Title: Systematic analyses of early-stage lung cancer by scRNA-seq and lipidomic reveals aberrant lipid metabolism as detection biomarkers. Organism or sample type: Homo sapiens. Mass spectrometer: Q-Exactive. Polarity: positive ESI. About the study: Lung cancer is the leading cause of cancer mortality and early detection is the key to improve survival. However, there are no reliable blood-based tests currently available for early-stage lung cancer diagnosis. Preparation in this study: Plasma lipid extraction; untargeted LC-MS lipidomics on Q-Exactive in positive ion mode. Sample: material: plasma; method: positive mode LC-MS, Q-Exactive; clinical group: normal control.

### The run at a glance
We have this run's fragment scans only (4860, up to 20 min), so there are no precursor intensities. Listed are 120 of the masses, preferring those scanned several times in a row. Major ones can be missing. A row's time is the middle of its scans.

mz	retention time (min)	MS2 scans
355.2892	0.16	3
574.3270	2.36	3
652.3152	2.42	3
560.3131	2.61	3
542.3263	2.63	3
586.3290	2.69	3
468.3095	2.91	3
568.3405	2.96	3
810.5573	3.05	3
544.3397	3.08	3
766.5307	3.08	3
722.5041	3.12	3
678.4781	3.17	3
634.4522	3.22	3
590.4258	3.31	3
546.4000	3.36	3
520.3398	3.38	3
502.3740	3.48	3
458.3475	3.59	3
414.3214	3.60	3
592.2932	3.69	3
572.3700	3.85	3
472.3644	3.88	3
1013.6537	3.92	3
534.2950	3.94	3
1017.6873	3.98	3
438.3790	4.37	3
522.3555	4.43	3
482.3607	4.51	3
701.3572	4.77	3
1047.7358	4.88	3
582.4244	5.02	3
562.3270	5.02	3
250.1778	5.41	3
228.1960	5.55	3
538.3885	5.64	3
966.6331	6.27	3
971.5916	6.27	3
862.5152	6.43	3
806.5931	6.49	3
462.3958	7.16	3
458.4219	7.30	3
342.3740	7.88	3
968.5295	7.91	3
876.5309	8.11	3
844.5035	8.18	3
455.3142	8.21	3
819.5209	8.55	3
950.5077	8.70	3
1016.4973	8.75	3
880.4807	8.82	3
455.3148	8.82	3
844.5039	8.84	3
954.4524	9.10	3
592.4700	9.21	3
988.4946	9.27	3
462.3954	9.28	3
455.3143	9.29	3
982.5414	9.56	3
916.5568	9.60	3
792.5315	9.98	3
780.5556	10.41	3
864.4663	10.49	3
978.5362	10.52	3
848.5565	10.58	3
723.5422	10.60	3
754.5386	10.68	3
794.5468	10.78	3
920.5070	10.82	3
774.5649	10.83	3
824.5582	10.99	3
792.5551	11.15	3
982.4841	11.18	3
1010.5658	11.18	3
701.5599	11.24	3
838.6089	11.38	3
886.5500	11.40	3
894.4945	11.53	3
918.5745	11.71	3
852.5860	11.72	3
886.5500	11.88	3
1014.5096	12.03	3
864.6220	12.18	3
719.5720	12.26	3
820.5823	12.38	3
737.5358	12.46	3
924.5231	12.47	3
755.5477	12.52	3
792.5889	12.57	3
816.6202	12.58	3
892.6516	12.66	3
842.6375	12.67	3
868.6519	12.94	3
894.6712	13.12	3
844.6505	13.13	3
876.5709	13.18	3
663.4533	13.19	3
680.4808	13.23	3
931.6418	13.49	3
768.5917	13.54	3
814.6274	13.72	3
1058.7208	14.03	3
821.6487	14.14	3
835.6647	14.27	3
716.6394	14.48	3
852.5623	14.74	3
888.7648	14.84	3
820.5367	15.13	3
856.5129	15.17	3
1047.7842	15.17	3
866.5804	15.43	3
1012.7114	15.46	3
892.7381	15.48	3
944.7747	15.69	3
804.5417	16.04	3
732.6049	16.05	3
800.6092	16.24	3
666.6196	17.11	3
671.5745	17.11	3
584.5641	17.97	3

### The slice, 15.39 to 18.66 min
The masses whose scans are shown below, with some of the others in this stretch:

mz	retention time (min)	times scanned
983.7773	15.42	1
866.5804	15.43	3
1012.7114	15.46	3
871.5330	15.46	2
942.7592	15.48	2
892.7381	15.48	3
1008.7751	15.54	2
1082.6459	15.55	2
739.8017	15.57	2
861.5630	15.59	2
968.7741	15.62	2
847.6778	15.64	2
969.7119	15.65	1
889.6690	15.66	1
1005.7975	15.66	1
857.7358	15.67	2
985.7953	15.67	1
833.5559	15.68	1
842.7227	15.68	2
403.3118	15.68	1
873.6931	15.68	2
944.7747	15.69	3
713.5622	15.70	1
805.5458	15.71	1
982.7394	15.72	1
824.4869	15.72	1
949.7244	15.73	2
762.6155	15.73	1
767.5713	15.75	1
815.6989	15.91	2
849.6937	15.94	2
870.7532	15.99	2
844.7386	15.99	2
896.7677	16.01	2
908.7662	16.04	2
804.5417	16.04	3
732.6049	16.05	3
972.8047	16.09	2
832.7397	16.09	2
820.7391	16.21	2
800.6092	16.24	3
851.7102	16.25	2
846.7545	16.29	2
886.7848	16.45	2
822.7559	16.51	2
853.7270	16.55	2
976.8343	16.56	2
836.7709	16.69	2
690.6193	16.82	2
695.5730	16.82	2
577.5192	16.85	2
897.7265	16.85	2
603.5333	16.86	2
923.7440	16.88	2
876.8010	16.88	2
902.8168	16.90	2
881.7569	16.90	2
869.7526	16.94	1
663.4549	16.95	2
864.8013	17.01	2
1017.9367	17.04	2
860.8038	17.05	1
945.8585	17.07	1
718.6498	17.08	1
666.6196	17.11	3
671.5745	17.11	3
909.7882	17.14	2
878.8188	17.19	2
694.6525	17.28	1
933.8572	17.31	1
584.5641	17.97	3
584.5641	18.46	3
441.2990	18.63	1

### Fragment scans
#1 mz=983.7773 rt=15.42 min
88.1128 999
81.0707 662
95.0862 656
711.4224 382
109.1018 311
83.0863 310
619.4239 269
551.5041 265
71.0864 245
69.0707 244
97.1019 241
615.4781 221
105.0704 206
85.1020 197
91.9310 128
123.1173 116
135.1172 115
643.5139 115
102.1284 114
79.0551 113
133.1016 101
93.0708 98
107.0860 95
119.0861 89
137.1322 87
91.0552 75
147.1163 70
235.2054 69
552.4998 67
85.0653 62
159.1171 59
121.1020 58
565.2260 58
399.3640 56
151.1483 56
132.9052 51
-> Ion formula probably C63H103N2O6+. Another ion of the same compound would help confirm this.
Assigned peaks: m/z 69.0707 C5H9+; m/z 71.0864 C5H11+; m/z 79.0551 C6H7+; m/z 81.0707 C6H9+; m/z 83.0863 C6H11+; m/z 85.0653 C5H9O+; m/z 85.1020 C6H13+; m/z 88.1128 C5H14N+; m/z 91.0552 C7H7+; m/z 93.0708 C7H9+; m/z 95.0862 C7H11+; m/z 97.1019 C7H13+; m/z 102.1284 C6H16N+; m/z 105.0704 C8H9+; m/z 107.0860 C8H11+; m/z 109.1018 C8H13+; m/z 119.0861 C9H11+; m/z 121.1020 C9H13+; m/z 123.1173 C9H15+; m/z 133.1016 C10H13+; m/z 135.1172 C10H15+; m/z 137.1322 C10H17+; m/z 147.1163 C11H15+; m/z 151.1483 C11H19+; m/z 159.1171 C12H15+; m/z 235.2054 C16H27O+; m/z 551.5041 C35H67O4+; m/z 552.4998 C34H66NO4+

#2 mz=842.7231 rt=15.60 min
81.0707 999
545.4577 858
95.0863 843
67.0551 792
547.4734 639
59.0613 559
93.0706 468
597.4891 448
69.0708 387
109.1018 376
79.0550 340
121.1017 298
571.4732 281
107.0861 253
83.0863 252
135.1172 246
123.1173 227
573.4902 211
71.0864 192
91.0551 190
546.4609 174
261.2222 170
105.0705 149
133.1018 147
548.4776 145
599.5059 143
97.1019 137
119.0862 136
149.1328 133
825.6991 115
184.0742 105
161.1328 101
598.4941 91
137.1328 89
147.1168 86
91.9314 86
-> Level 3: TG 50:5 | C53H92O6 | [M+NH4]+.
Assigned peaks: m/z 67.0551 C5H7+; m/z 69.0708 C5H9+; m/z 71.0864 C5H11+; m/z 79.0550 C6H7+; m/z 81.0707 C6H9+; m/z 83.0863 C6H11+; m/z 91.0551 C7H7+; m/z 93.0706 C7H9+; m/z 95.0863 C7H11+; m/z 97.1019 C7H13+; m/z 105.0705 C8H9+; m/z 107.0861 C8H11+; m/z 109.1018 C8H13+; m/z 119.0862 C9H11+; m/z 121.1017 C9H13+; m/z 123.1173 C9H15+; m/z 133.1018 C10H13+; m/z 135.1172 C10H15+; m/z 137.1328 C10H17+; m/z 147.1168 C11H15+; m/z 149.1328 C11H17+; m/z 161.1328 C12H17+; m/z 261.2222 C18H29O+; m/z 545.4577 C35H61O4+; m/z 547.4734 C35H63O4+; m/z 571.4732 C37H63O4+; m/z 573.4902 C37H65O4+; m/z 597.4891 C39H65O4+; m/z 599.5059 C39H67O4+; m/z 825.6991 C53H93O6+ (NH3 lost)

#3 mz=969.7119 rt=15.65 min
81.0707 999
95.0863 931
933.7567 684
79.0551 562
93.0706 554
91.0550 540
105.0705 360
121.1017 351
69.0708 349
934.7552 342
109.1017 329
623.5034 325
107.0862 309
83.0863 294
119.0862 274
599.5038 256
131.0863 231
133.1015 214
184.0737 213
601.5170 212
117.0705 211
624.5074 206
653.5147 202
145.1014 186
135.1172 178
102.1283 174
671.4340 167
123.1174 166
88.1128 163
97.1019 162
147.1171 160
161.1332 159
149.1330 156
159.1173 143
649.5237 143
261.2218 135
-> By mass alone: 161.1332 C12H17+, 131.0863 C10H11+, 123.1174 C9H15+, 121.1017 C9H13+, 119.0862 C9H11+, 117.0705 C9H9+, 109.1017 C8H13+, 107.0862 C8H11+, 105.0705 C8H9+, 102.1283 C6H16N+, 97.1019 C7H13+, 95.0863 C7H11+, 93.0706 C7H9+, 91.0550 C7H7+, 88.1128 C5H14N+, 83.0863 C6H11+, 81.0707 C6H9+, 79.0551 C6H7+, 69.0708 C5H9+. Formula: undetermined. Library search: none.

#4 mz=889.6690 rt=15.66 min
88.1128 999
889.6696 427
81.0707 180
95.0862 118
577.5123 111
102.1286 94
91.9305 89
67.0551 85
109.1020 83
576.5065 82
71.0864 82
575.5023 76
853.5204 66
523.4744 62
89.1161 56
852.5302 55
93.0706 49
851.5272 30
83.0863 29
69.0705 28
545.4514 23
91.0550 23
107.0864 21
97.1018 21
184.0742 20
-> Composition C55H94KO6+; not identified further. Another ion of the same compound would help confirm this. Much of the strong signal is not assigned to this ion.

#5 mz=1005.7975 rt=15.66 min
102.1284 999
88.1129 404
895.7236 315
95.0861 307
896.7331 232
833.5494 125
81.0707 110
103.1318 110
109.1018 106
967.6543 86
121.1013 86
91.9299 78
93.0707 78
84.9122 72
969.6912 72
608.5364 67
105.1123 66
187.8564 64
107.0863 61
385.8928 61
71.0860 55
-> Ion formula probably C65H106NaO6+. Another ion of the same compound would help confirm this.

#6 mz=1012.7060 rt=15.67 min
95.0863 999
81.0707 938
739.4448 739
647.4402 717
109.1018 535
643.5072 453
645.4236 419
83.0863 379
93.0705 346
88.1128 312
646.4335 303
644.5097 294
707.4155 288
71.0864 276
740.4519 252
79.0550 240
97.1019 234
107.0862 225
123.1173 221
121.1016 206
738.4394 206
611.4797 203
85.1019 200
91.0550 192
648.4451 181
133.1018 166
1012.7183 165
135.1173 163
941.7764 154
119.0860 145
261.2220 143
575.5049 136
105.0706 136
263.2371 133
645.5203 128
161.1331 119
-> By mass alone: 133.1018 C10H13+, 123.1173 C9H15+, 119.0860 C9H11+, 109.1018 C8H13+, 107.0862 C8H11+, 105.0706 C8H9+, 97.1019 C7H13+, 95.0863 C7H11+, 93.0705 C7H9+, 91.0550 C7H7+, 88.1128 C5H14N+, 85.1019 C6H13+, 83.0863 C6H11+, 81.0707 C6H9+, 79.0550 C6H7+, 71.0864 C5H11+. Formula: undetermined. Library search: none.

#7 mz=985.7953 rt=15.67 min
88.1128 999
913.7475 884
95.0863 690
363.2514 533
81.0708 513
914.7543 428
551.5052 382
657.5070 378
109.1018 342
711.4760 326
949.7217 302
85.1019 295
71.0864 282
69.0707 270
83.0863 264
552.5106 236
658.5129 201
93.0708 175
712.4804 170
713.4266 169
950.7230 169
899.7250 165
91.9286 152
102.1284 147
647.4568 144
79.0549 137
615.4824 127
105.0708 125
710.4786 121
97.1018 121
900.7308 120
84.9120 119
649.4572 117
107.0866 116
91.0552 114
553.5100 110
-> Ion formula probably C63H105N2O6+. Another ion of the same compound would help confirm this.
Assigned peaks: m/z 69.0707 C5H9+; m/z 71.0864 C5H11+; m/z 79.0549 C6H7+; m/z 81.0708 C6H9+; m/z 83.0863 C6H11+; m/z 85.1019 C6H13+; m/z 88.1128 C5H14N+; m/z 91.0552 C7H7+; m/z 93.0708 C7H9+; m/z 95.0863 C7H11+; m/z 97.1018 C7H13+; m/z 102.1284 C6H16N+; m/z 105.0708 C8H9+; m/z 107.0866 C8H11+; m/z 109.1018 C8H13+; m/z 363.2514 C17H35N2O6+; m/z 551.5052 C35H67O4+; m/z 615.4824 C42H63O3+; m/z 649.4572 C40H61N2O5+; m/z 658.5129 C40H68NO6+; m/z 900.7308 C62H94NO3+; m/z 913.7475 C59H97N2O5+ (C4H8O lost)

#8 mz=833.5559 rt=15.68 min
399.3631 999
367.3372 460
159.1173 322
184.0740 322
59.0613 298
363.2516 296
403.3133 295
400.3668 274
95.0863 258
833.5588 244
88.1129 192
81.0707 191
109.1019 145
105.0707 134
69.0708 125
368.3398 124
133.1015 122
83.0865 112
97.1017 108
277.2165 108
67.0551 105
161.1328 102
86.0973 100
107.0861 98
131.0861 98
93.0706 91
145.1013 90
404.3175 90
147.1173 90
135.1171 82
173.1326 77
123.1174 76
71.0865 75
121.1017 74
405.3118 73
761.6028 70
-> By mass alone: 131.0861 C10H11+, 123.1174 C9H15+, 121.1017 C9H13+, 109.1019 C8H13+, 107.0861 C8H11+, 105.0707 C8H9+, 97.1017 C7H13+, 95.0863 C7H11+, 93.0706 C7H9+, 88.1129 C5H14N+, 86.0973 C5H12N+, 83.0865 C6H11+, 81.0707 C6H9+, 71.0865 C5H11+, 69.0708 C5H9+, 67.0551 C5H7+, 59.0613 C2H7N2+. Formula: undetermined. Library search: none.

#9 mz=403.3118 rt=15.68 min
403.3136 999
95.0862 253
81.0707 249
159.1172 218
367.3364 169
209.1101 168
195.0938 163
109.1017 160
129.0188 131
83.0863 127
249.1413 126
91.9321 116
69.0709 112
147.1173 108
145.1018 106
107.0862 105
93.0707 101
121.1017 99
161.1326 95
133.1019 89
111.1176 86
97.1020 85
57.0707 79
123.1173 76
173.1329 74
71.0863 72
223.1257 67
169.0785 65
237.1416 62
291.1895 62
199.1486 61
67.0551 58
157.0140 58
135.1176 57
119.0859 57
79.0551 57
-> Losses from the precursor: HCl to 367.3364. By mass alone: 145.1018 C11H13+, 135.1176 C10H15+, 133.1019 C10H13+, 123.1173 C9H15+, 121.1017 C9H13+, 111.1176 C8H15+, 109.1017 C8H13+, 107.0862 C8H11+, 97.1020 C7H13+, 95.0862 C7H11+, 93.0707 C7H9+, 83.0863 C6H11+, 81.0707 C6H9+, 79.0551 C6H7+, 71.0863 C5H11+, 69.0709 C5H9+, 67.0551 C5H7+, 57.0707 C4H9+. Ranked ion formulas (unconfirmed): C28H39N2+, score 0.22. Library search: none.

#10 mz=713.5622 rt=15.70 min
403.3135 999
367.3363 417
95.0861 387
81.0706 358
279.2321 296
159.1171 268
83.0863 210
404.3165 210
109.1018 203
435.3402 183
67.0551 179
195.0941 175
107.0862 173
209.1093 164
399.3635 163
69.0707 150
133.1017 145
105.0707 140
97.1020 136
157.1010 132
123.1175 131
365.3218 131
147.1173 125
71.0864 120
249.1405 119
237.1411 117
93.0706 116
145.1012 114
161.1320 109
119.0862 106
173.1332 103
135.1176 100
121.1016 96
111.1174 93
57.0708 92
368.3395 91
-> By mass alone: 135.1176 C10H15+, 123.1175 C9H15+, 121.1016 C9H13+, 119.0862 C9H11+, 111.1174 C8H15+, 109.1018 C8H13+, 107.0862 C8H11+, 105.0707 C8H9+, 97.1020 C7H13+, 95.0861 C7H11+, 93.0706 C7H9+, 83.0863 C6H11+, 81.0706 C6H9+, 71.0864 C5H11+, 69.0707 C5H9+, 67.0551 C5H7+, 57.0708 C4H9+. Formula: undetermined. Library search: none.

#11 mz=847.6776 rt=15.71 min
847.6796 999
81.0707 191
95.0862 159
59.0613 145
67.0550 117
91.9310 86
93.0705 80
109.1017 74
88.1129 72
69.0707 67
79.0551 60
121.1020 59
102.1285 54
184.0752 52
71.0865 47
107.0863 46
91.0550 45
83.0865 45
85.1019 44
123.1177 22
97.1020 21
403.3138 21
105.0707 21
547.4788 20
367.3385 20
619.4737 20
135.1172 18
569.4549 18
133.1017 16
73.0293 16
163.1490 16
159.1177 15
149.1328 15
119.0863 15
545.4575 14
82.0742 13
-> Elutes with scan 2, and together they fit one molecule, C53H92O6, as [M+NH4]+ there and [M+Na]+ here. So this ion is probably C53H92NaO6+.
Assigned peaks: m/z 67.0550 C5H7+; m/z 69.0707 C5H9+; m/z 71.0865 C5H11+; m/z 73.0293 C3H5O2+; m/z 79.0551 C6H7+; m/z 81.0707 C6H9+; m/z 83.0865 C6H11+; m/z 85.1019 C6H13+; m/z 91.0550 C7H7+; m/z 93.0705 C7H9+; m/z 95.0862 C7H11+; m/z 97.1020 C7H13+; m/z 105.0707 C8H9+; m/z 107.0863 C8H11+; m/z 109.1017 C8H13+; m/z 119.0863 C9H11+; m/z 121.1020 C9H13+; m/z 123.1177 C9H15+; m/z 133.1017 C10H13+; m/z 135.1172 C10H15+; m/z 149.1328 C11H17+; m/z 159.1177 C12H15+; m/z 163.1490 C12H19+; m/z 547.4788 C35H63O4+; m/z 619.4737 C39H64NaO4+; m/z 847.6796 C53H92NaO6+ precursor

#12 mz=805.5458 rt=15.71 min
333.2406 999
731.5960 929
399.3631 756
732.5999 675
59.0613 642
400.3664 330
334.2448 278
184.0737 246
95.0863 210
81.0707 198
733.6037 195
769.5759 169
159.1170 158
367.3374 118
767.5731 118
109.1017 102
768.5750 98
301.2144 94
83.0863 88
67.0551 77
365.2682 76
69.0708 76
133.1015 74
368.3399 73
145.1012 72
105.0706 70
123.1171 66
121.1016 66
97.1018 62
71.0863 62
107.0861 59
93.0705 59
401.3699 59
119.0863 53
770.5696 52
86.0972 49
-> Losses from the precursor: HCl to 769.5759. By mass alone: 119.0863 C9H11+, 109.1017 C8H13+, 107.0861 C8H11+, 105.0706 C8H9+, 97.1018 C7H13+, 95.0863 C7H11+, 93.0705 C7H9+, 83.0863 C6H11+, 81.0707 C6H9+, 71.0863 C5H11+, 69.0708 C5H9+, 67.0551 C5H7+, 59.0613 C2H7N2+. Formula: undetermined. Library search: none.

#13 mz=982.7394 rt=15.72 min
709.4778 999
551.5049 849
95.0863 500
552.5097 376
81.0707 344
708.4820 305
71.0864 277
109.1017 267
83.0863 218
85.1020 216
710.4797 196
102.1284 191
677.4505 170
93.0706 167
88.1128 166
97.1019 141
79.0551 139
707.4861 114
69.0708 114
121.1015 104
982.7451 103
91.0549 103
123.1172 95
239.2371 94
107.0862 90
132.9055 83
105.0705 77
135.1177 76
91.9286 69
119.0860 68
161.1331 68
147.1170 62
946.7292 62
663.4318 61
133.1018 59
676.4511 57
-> By mass alone: 135.1177 C10H15+, 133.1018 C10H13+, 119.0860 C9H11+, 109.1017 C8H13+, 107.0862 C8H11+, 105.0705 C8H9+, 102.1284 C6H16N+, 97.1019 C7H13+, 95.0863 C7H11+, 93.0706 C7H9+, 91.0549 C7H7+, 88.1128 C5H14N+, 85.1020 C6H13+, 83.0863 C6H11+, 81.0707 C6H9+, 79.0551 C6H7+, 71.0864 C5H11+, 69.0708 C5H9+. Formula: undetermined. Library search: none.

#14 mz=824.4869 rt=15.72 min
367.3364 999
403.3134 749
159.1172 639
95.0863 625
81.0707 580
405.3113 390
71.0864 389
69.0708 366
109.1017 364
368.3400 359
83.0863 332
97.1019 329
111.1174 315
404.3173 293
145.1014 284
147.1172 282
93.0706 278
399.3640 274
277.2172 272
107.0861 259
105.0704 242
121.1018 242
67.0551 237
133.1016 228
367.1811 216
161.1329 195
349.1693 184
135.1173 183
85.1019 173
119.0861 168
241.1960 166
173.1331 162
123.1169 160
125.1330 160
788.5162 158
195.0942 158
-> Losses from the precursor: HCl to 788.5162. By mass alone: 125.1330 C9H17+, 121.1018 C9H13+, 119.0861 C9H11+, 111.1174 C8H15+, 109.1017 C8H13+, 107.0861 C8H11+, 105.0704 C8H9+, 97.1019 C7H13+, 95.0863 C7H11+, 93.0706 C7H9+, 85.1019 C6H13+, 83.0863 C6H11+, 81.0707 C6H9+, 71.0864 C5H11+, 69.0708 C5H9+, 67.0551 C5H7+. Formula: undetermined. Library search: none.

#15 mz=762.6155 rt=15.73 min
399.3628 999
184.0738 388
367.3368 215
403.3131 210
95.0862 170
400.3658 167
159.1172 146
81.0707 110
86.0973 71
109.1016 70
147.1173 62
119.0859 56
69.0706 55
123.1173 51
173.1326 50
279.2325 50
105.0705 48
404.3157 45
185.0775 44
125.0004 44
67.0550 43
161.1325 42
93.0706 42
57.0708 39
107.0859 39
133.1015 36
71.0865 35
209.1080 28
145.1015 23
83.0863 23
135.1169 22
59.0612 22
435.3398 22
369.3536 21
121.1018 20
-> By mass alone: 123.1173 C9H15+, 109.1016 C8H13+, 95.0862 C7H11+, 86.0973 C5H12N+, 81.0707 C6H9+, 69.0706 C5H9+. Formula: undetermined. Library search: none.

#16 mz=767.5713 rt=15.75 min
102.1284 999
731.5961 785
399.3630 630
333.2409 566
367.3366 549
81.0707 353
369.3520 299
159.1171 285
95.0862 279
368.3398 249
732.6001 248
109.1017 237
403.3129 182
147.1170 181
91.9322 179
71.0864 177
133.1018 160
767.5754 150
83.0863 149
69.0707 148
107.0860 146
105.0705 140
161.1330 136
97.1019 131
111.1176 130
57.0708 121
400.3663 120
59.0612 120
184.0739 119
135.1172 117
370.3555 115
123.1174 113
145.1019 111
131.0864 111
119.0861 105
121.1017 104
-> Losses from the precursor: HCl to 731.5961. By mass alone: 145.1019 C11H13+, 133.1018 C10H13+, 131.0864 C10H11+, 123.1174 C9H15+, 121.1017 C9H13+, 119.0861 C9H11+, 111.1176 C8H15+, 109.1017 C8H13+, 107.0860 C8H11+, 105.0705 C8H9+, 102.1284 C6H16N+, 97.1019 C7H13+, 95.0862 C7H11+, 83.0863 C6H11+, 81.0707 C6H9+, 71.0864 C5H11+, 69.0707 C5H9+, 59.0612 C2H7N2+, 57.0708 C4H9+. Formula: undetermined. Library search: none.

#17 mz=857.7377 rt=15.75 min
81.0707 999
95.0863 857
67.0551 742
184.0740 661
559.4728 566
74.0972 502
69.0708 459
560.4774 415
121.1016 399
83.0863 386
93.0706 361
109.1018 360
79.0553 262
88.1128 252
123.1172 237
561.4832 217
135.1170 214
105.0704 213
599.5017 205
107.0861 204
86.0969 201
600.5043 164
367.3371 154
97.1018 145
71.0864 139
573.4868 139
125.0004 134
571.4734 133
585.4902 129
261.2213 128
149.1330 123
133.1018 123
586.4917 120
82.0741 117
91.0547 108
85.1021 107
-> By mass alone: 133.1018 C10H13+, 109.1018 C8H13+, 107.0861 C8H11+, 105.0704 C8H9+, 97.1018 C7H13+, 95.0863 C7H11+, 93.0706 C7H9+, 91.0547 C7H7+, 88.1128 C5H14N+, 86.0969 C5H12N+, 85.1021 C6H13+, 83.0863 C6H11+, 81.0707 C6H9+, 79.0553 C6H7+, 74.0972 C4H12N+, 71.0864 C5H11+, 69.0708 C5H9+, 67.0551 C5H7+. Formula: undetermined. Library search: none.

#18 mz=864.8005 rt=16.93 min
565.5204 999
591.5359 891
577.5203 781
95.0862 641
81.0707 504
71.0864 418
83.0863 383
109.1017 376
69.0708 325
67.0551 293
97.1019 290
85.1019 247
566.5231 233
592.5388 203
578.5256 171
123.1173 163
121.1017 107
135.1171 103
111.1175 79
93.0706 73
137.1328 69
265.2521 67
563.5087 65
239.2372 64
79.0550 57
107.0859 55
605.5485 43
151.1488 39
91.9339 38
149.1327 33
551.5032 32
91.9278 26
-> triacylglycerol; TG 51:1; C54H102O6; [M+NH4]+.
Assigned peaks: m/z 67.0551 C5H7+; m/z 69.0708 C5H9+; m/z 71.0864 C5H11+; m/z 79.0550 C6H7+; m/z 81.0707 C6H9+; m/z 83.0863 C6H11+; m/z 85.1019 C6H13+; m/z 93.0706 C7H9+; m/z 95.0862 C7H11+; m/z 97.1019 C7H13+; m/z 107.0859 C8H11+; m/z 109.1017 C8H13+; m/z 111.1175 C8H15+; m/z 121.1017 C9H13+; m/z 123.1173 C9H15+; m/z 135.1171 C10H15+; m/z 137.1328 C10H17+; m/z 239.2372 C16H31O+; m/z 265.2521 C18H33O+; m/z 563.5087 C36H67O4+; m/z 565.5204 C36H69O4+; m/z 577.5203 C37H69O4+; m/z 591.5359 C38H71O4+; m/z 605.5485 C39H73O4+

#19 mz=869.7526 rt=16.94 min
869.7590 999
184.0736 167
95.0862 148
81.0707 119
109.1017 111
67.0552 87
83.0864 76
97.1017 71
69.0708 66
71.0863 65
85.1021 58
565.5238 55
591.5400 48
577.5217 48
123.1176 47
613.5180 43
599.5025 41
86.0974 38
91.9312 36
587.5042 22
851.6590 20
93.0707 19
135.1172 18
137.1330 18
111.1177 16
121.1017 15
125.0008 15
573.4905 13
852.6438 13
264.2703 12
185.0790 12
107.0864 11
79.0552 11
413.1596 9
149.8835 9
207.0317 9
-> Elutes with scan 18, and the two masses fit one molecule, C54H102O6, as [M+NH4]+ there and [M+Na]+ here. Going by this scan only: sphingomyelin; SM 46:2;O2; C51H101N2O6P; [M+H]+.
Assigned peaks: m/z 67.0552 C5H7+; m/z 69.0708 C5H9+; m/z 71.0863 C5H11+; m/z 79.0552 C6H7+; m/z 81.0707 C6H9+; m/z 83.0864 C6H11+; m/z 85.1021 C6H13+; m/z 86.0974 C5H12N+; m/z 93.0707 C7H9+; m/z 95.0862 C7H11+; m/z 97.1017 C7H13+; m/z 107.0864 C8H11+; m/z 109.1017 C8H13+; m/z 111.1177 C8H15+; m/z 121.1017 C9H13+; m/z 123.1176 C9H15+; m/z 125.0008 C2H6O4P+; m/z 135.1172 C10H15+; m/z 137.1330 C10H17+; m/z 184.0736 C5H15NO4P+; m/z 264.2703 C18H34N+; m/z 869.7590 C51H102N2O6P+ precursor

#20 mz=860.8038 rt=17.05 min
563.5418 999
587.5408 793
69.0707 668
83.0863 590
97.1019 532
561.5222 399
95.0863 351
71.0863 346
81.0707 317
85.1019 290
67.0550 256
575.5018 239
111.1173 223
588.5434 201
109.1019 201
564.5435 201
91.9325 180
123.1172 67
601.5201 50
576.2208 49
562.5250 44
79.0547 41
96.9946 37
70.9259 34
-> C55H106NO5+; most likely C55H102O5 as [M+NH4]+. No structure assigned. Likely class: Glycerolipids.
Assigned peaks: m/z 67.0550 C5H7+; m/z 69.0707 C5H9+; m/z 71.0863 C5H11+; m/z 79.0547 C6H7+; m/z 81.0707 C6H9+; m/z 83.0863 C6H11+; m/z 85.1019 C6H13+; m/z 95.0863 C7H11+; m/z 97.1019 C7H13+; m/z 109.1019 C8H13+; m/z 111.1173 C8H15+; m/z 123.1172 C9H15+; m/z 563.5418 C37H71O3+; m/z 575.5018 C37H67O4+; m/z 587.5408 C39H71O3+

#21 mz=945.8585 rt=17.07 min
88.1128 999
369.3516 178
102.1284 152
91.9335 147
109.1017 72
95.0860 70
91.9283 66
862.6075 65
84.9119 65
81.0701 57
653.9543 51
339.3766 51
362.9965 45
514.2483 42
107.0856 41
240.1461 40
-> Composition C59H113N2O6+; not identified further. Another ion of the same compound would help confirm this.
Assigned peaks: m/z 81.0701 C6H9+; m/z 88.1128 C5H14N+; m/z 95.0860 C7H11+; m/z 102.1284 C6H16N+; m/z 107.0856 C8H11+; m/z 109.1017 C8H13+; m/z 240.1461 C9H22NO6+; m/z 339.3766 C22H47N2+

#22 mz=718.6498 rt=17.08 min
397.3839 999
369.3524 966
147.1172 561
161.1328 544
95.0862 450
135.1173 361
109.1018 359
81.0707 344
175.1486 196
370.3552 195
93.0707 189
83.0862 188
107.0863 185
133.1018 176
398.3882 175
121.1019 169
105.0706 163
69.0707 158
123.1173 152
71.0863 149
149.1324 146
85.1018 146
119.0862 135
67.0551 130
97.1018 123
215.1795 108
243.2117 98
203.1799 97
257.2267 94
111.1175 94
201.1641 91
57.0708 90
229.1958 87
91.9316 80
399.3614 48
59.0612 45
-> CE 22:4, C49H80O2, [M+NH4]+; cholesteryl ester by its class-specific fragments.
Assigned peaks: m/z 57.0708 C4H9+; m/z 67.0551 C5H7+; m/z 69.0707 C5H9+; m/z 71.0863 C5H11+; m/z 81.0707 C6H9+; m/z 83.0862 C6H11+; m/z 85.1018 C6H13+; m/z 93.0707 C7H9+; m/z 95.0862 C7H11+; m/z 97.1018 C7H13+; m/z 105.0706 C8H9+; m/z 107.0863 C8H11+; m/z 109.1018 C8H13+; m/z 111.1175 C8H15+; m/z 119.0862 C9H11+; m/z 121.1019 C9H13+; m/z 123.1173 C9H15+; m/z 133.1018 C10H13+; m/z 135.1173 C10H15+; m/z 147.1172 C11H15+; m/z 149.1324 C11H17+; m/z 161.1328 C12H17+; m/z 175.1486 C13H19+; m/z 201.1641 C15H21+; m/z 203.1799 C15H23+; m/z 215.1795 C16H23+; m/z 229.1958 C17H25+; m/z 243.2117 C18H27+; m/z 257.2267 C19H29+; m/z 369.3524 C27H45+; m/z 397.3839 C29H49+; m/z 399.3614 C28H47O+

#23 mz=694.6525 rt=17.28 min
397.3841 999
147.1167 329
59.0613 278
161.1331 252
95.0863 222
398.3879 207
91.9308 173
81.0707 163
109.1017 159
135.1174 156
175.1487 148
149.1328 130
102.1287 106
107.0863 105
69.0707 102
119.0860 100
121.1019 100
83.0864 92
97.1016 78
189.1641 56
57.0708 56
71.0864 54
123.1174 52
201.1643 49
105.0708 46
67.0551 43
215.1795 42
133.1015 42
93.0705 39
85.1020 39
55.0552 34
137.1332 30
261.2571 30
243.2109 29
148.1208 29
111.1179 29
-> Composition C47H84NO2+; not identified further.
Assigned peaks: m/z 57.0708 C4H9+; m/z 67.0551 C5H7+; m/z 69.0707 C5H9+; m/z 71.0864 C5H11+; m/z 81.0707 C6H9+; m/z 83.0864 C6H11+; m/z 95.0863 C7H11+; m/z 97.1016 C7H13+; m/z 105.0708 C8H9+; m/z 107.0863 C8H11+; m/z 109.1017 C8H13+; m/z 119.0860 C9H11+; m/z 121.1019 C9H13+; m/z 123.1174 C9H15+; m/z 133.1015 C10H13+; m/z 135.1174 C10H15+; m/z 147.1167 C11H15+; m/z 149.1328 C11H17+; m/z 161.1331 C12H17+; m/z 175.1487 C13H19+; m/z 189.1641 C14H21+; m/z 201.1643 C15H21+; m/z 215.1795 C16H23+; m/z 397.3841 C29H49+

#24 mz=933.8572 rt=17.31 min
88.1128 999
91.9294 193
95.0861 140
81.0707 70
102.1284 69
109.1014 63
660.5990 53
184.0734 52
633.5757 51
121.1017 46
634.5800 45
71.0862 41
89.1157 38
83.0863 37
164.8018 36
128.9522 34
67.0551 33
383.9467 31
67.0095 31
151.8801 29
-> Composition C58H113N2O6+; not identified further. Another ion of the same compound would help confirm this.
Assigned peaks: m/z 71.0862 C5H11+; m/z 81.0707 C6H9+; m/z 88.1128 C5H14N+; m/z 95.0861 C7H11+; m/z 102.1284 C6H16N+; m/z 109.1014 C8H13+; m/z 121.1017 C9H13+; m/z 633.5757 C36H77N2O6+; m/z 634.5800 C40H76NO4+; m/z 660.5990 C42H78NO4+

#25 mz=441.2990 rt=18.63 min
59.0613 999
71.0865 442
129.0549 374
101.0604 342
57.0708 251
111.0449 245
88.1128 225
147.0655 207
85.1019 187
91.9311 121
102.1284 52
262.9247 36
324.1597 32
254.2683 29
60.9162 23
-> Composition C26H42NaO4+; not identified further. Likely class: Benzene and substituted derivatives. Another ion of the same compound would help confirm this.
Assigned peaks: m/z 57.0708 C4H9+; m/z 71.0865 C5H11+; m/z 85.1019 C6H13+; m/z 101.0604 C5H9O2+; m/z 111.0449 C6H7O2+; m/z 129.0549 C6H9O3+; m/z 147.0655 C6H11O4+

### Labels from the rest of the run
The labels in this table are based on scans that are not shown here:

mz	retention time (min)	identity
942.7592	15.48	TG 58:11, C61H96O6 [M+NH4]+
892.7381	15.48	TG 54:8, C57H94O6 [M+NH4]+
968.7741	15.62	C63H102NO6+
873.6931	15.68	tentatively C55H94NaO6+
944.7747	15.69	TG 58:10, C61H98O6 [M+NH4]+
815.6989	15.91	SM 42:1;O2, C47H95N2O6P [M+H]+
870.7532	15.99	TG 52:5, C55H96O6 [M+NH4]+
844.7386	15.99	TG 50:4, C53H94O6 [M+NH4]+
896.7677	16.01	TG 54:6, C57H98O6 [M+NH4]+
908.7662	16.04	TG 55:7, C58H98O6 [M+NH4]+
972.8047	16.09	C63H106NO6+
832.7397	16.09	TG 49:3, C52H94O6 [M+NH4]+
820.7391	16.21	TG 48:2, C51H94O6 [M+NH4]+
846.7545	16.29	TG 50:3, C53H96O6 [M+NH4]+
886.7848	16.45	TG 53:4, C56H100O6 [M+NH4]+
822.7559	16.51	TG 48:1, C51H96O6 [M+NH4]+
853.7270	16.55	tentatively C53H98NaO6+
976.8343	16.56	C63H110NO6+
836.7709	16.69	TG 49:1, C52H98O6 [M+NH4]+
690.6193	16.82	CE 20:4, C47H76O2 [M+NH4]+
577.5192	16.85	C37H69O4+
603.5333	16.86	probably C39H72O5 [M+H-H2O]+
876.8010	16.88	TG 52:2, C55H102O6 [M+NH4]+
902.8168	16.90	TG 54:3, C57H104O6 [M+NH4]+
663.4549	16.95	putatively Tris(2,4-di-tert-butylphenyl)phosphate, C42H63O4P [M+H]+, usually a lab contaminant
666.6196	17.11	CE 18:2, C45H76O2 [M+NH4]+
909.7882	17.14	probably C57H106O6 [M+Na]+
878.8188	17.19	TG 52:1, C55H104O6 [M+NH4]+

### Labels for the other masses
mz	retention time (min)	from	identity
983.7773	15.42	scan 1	tentatively C63H103N2O6+
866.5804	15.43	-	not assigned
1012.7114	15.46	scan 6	not assigned
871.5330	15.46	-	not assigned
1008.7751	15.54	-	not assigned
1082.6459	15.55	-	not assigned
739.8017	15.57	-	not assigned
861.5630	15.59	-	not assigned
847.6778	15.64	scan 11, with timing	probably [M+Na]+ of the molecule that gives 842.7227 (TG 50:5)
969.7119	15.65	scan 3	not assigned
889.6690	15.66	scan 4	probably C55H94KO6+ (the spectrum may be mixed)
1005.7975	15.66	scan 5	tentatively C65H106NaO6+
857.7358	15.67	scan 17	not assigned
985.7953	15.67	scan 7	tentatively C63H105N2O6+
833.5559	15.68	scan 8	not assigned
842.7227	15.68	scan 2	TG 50:5, C53H92O6 [M+NH4]+
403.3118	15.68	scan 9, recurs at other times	not assigned (perhaps background, or a peak's tail)
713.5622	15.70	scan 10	not assigned
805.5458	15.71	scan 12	not assigned
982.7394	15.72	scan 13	not assigned
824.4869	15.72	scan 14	not assigned
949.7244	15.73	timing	probably [M+Na]+ of the molecule that gives 944.7747 (TG 58:10)
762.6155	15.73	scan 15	not assigned
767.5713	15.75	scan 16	not assigned
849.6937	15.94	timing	probably [M+Na]+ of the molecule that gives 844.7386 (TG 50:4)
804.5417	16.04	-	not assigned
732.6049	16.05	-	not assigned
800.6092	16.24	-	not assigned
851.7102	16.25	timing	probably [M+Na]+ of the molecule that gives 846.7545 (TG 50:3)
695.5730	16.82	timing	probably [M+Na]+ of the molecule that gives 690.6193 (CE 20:4)
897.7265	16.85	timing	probably [M+K]+ of the molecule that gives 876.8010 (TG 52:2)
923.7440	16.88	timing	probably [M+K]+ of the molecule that gives 902.8168 (TG 54:3)
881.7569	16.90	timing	probably [M+Na]+ of the molecule that gives 876.8010 (TG 52:2)
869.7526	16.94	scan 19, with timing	SM 46:2;O2, C51H101N2O6P [M+H]+, though it may just be [M+Na]+ of the molecule that gives 864.8013 (TG 51:1)
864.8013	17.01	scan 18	TG 51:1, C54H102O6 [M+NH4]+
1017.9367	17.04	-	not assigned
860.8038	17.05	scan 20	probably C55H102O5 [M+NH4]+
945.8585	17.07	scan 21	probably C59H113N2O6+
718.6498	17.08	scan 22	CE 22:4, C49H80O2 [M+NH4]+
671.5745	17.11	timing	probably [M+Na]+ of the molecule that gives 666.6196 (CE 18:2)
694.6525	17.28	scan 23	C47H84NO2+
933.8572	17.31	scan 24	probably C58H113N2O6+
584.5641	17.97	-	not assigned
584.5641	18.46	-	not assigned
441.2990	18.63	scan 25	probably C26H42NaO4+

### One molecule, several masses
- At 15.68 min, 2 masses probably come from one molecule, TG 50:5 (C53H92O6): 842.7227 [M+NH4]+ and 847.6778 [M+Na]+.
- At 15.69 min, 2 masses probably come from one molecule, TG 58:10 (C61H98O6): 944.7747 [M+NH4]+ and 949.7244 [M+Na]+.
- At 15.99 min, 2 masses probably come from one molecule, TG 50:4 (C53H94O6): 844.7386 [M+NH4]+ and 849.6937 [M+Na]+.
- At 16.29 min, 2 masses probably come from one molecule, TG 50:3 (C53H96O6): 846.7545 [M+NH4]+ and 851.7102 [M+Na]+.
- At 16.82 min, 2 masses probably come from one molecule, CE 20:4 (C47H76O2): 690.6193 [M+NH4]+ and 695.5730 [M+Na]+.
- At 16.88 min, 3 masses probably come from one molecule, TG 52:2 (C55H102O6): 876.8010 [M+NH4]+, 881.7569 [M+Na]+ and 897.7265 [M+K]+.
- At 16.90 min, 2 masses probably come from one molecule, TG 54:3 (C57H104O6): 902.8168 [M+NH4]+ and 923.7440 [M+K]+.
- At 17.11 min, 2 masses probably come from one molecule, CE 18:2 (C45H76O2): 666.6196 [M+NH4]+ and 671.5745 [M+Na]+.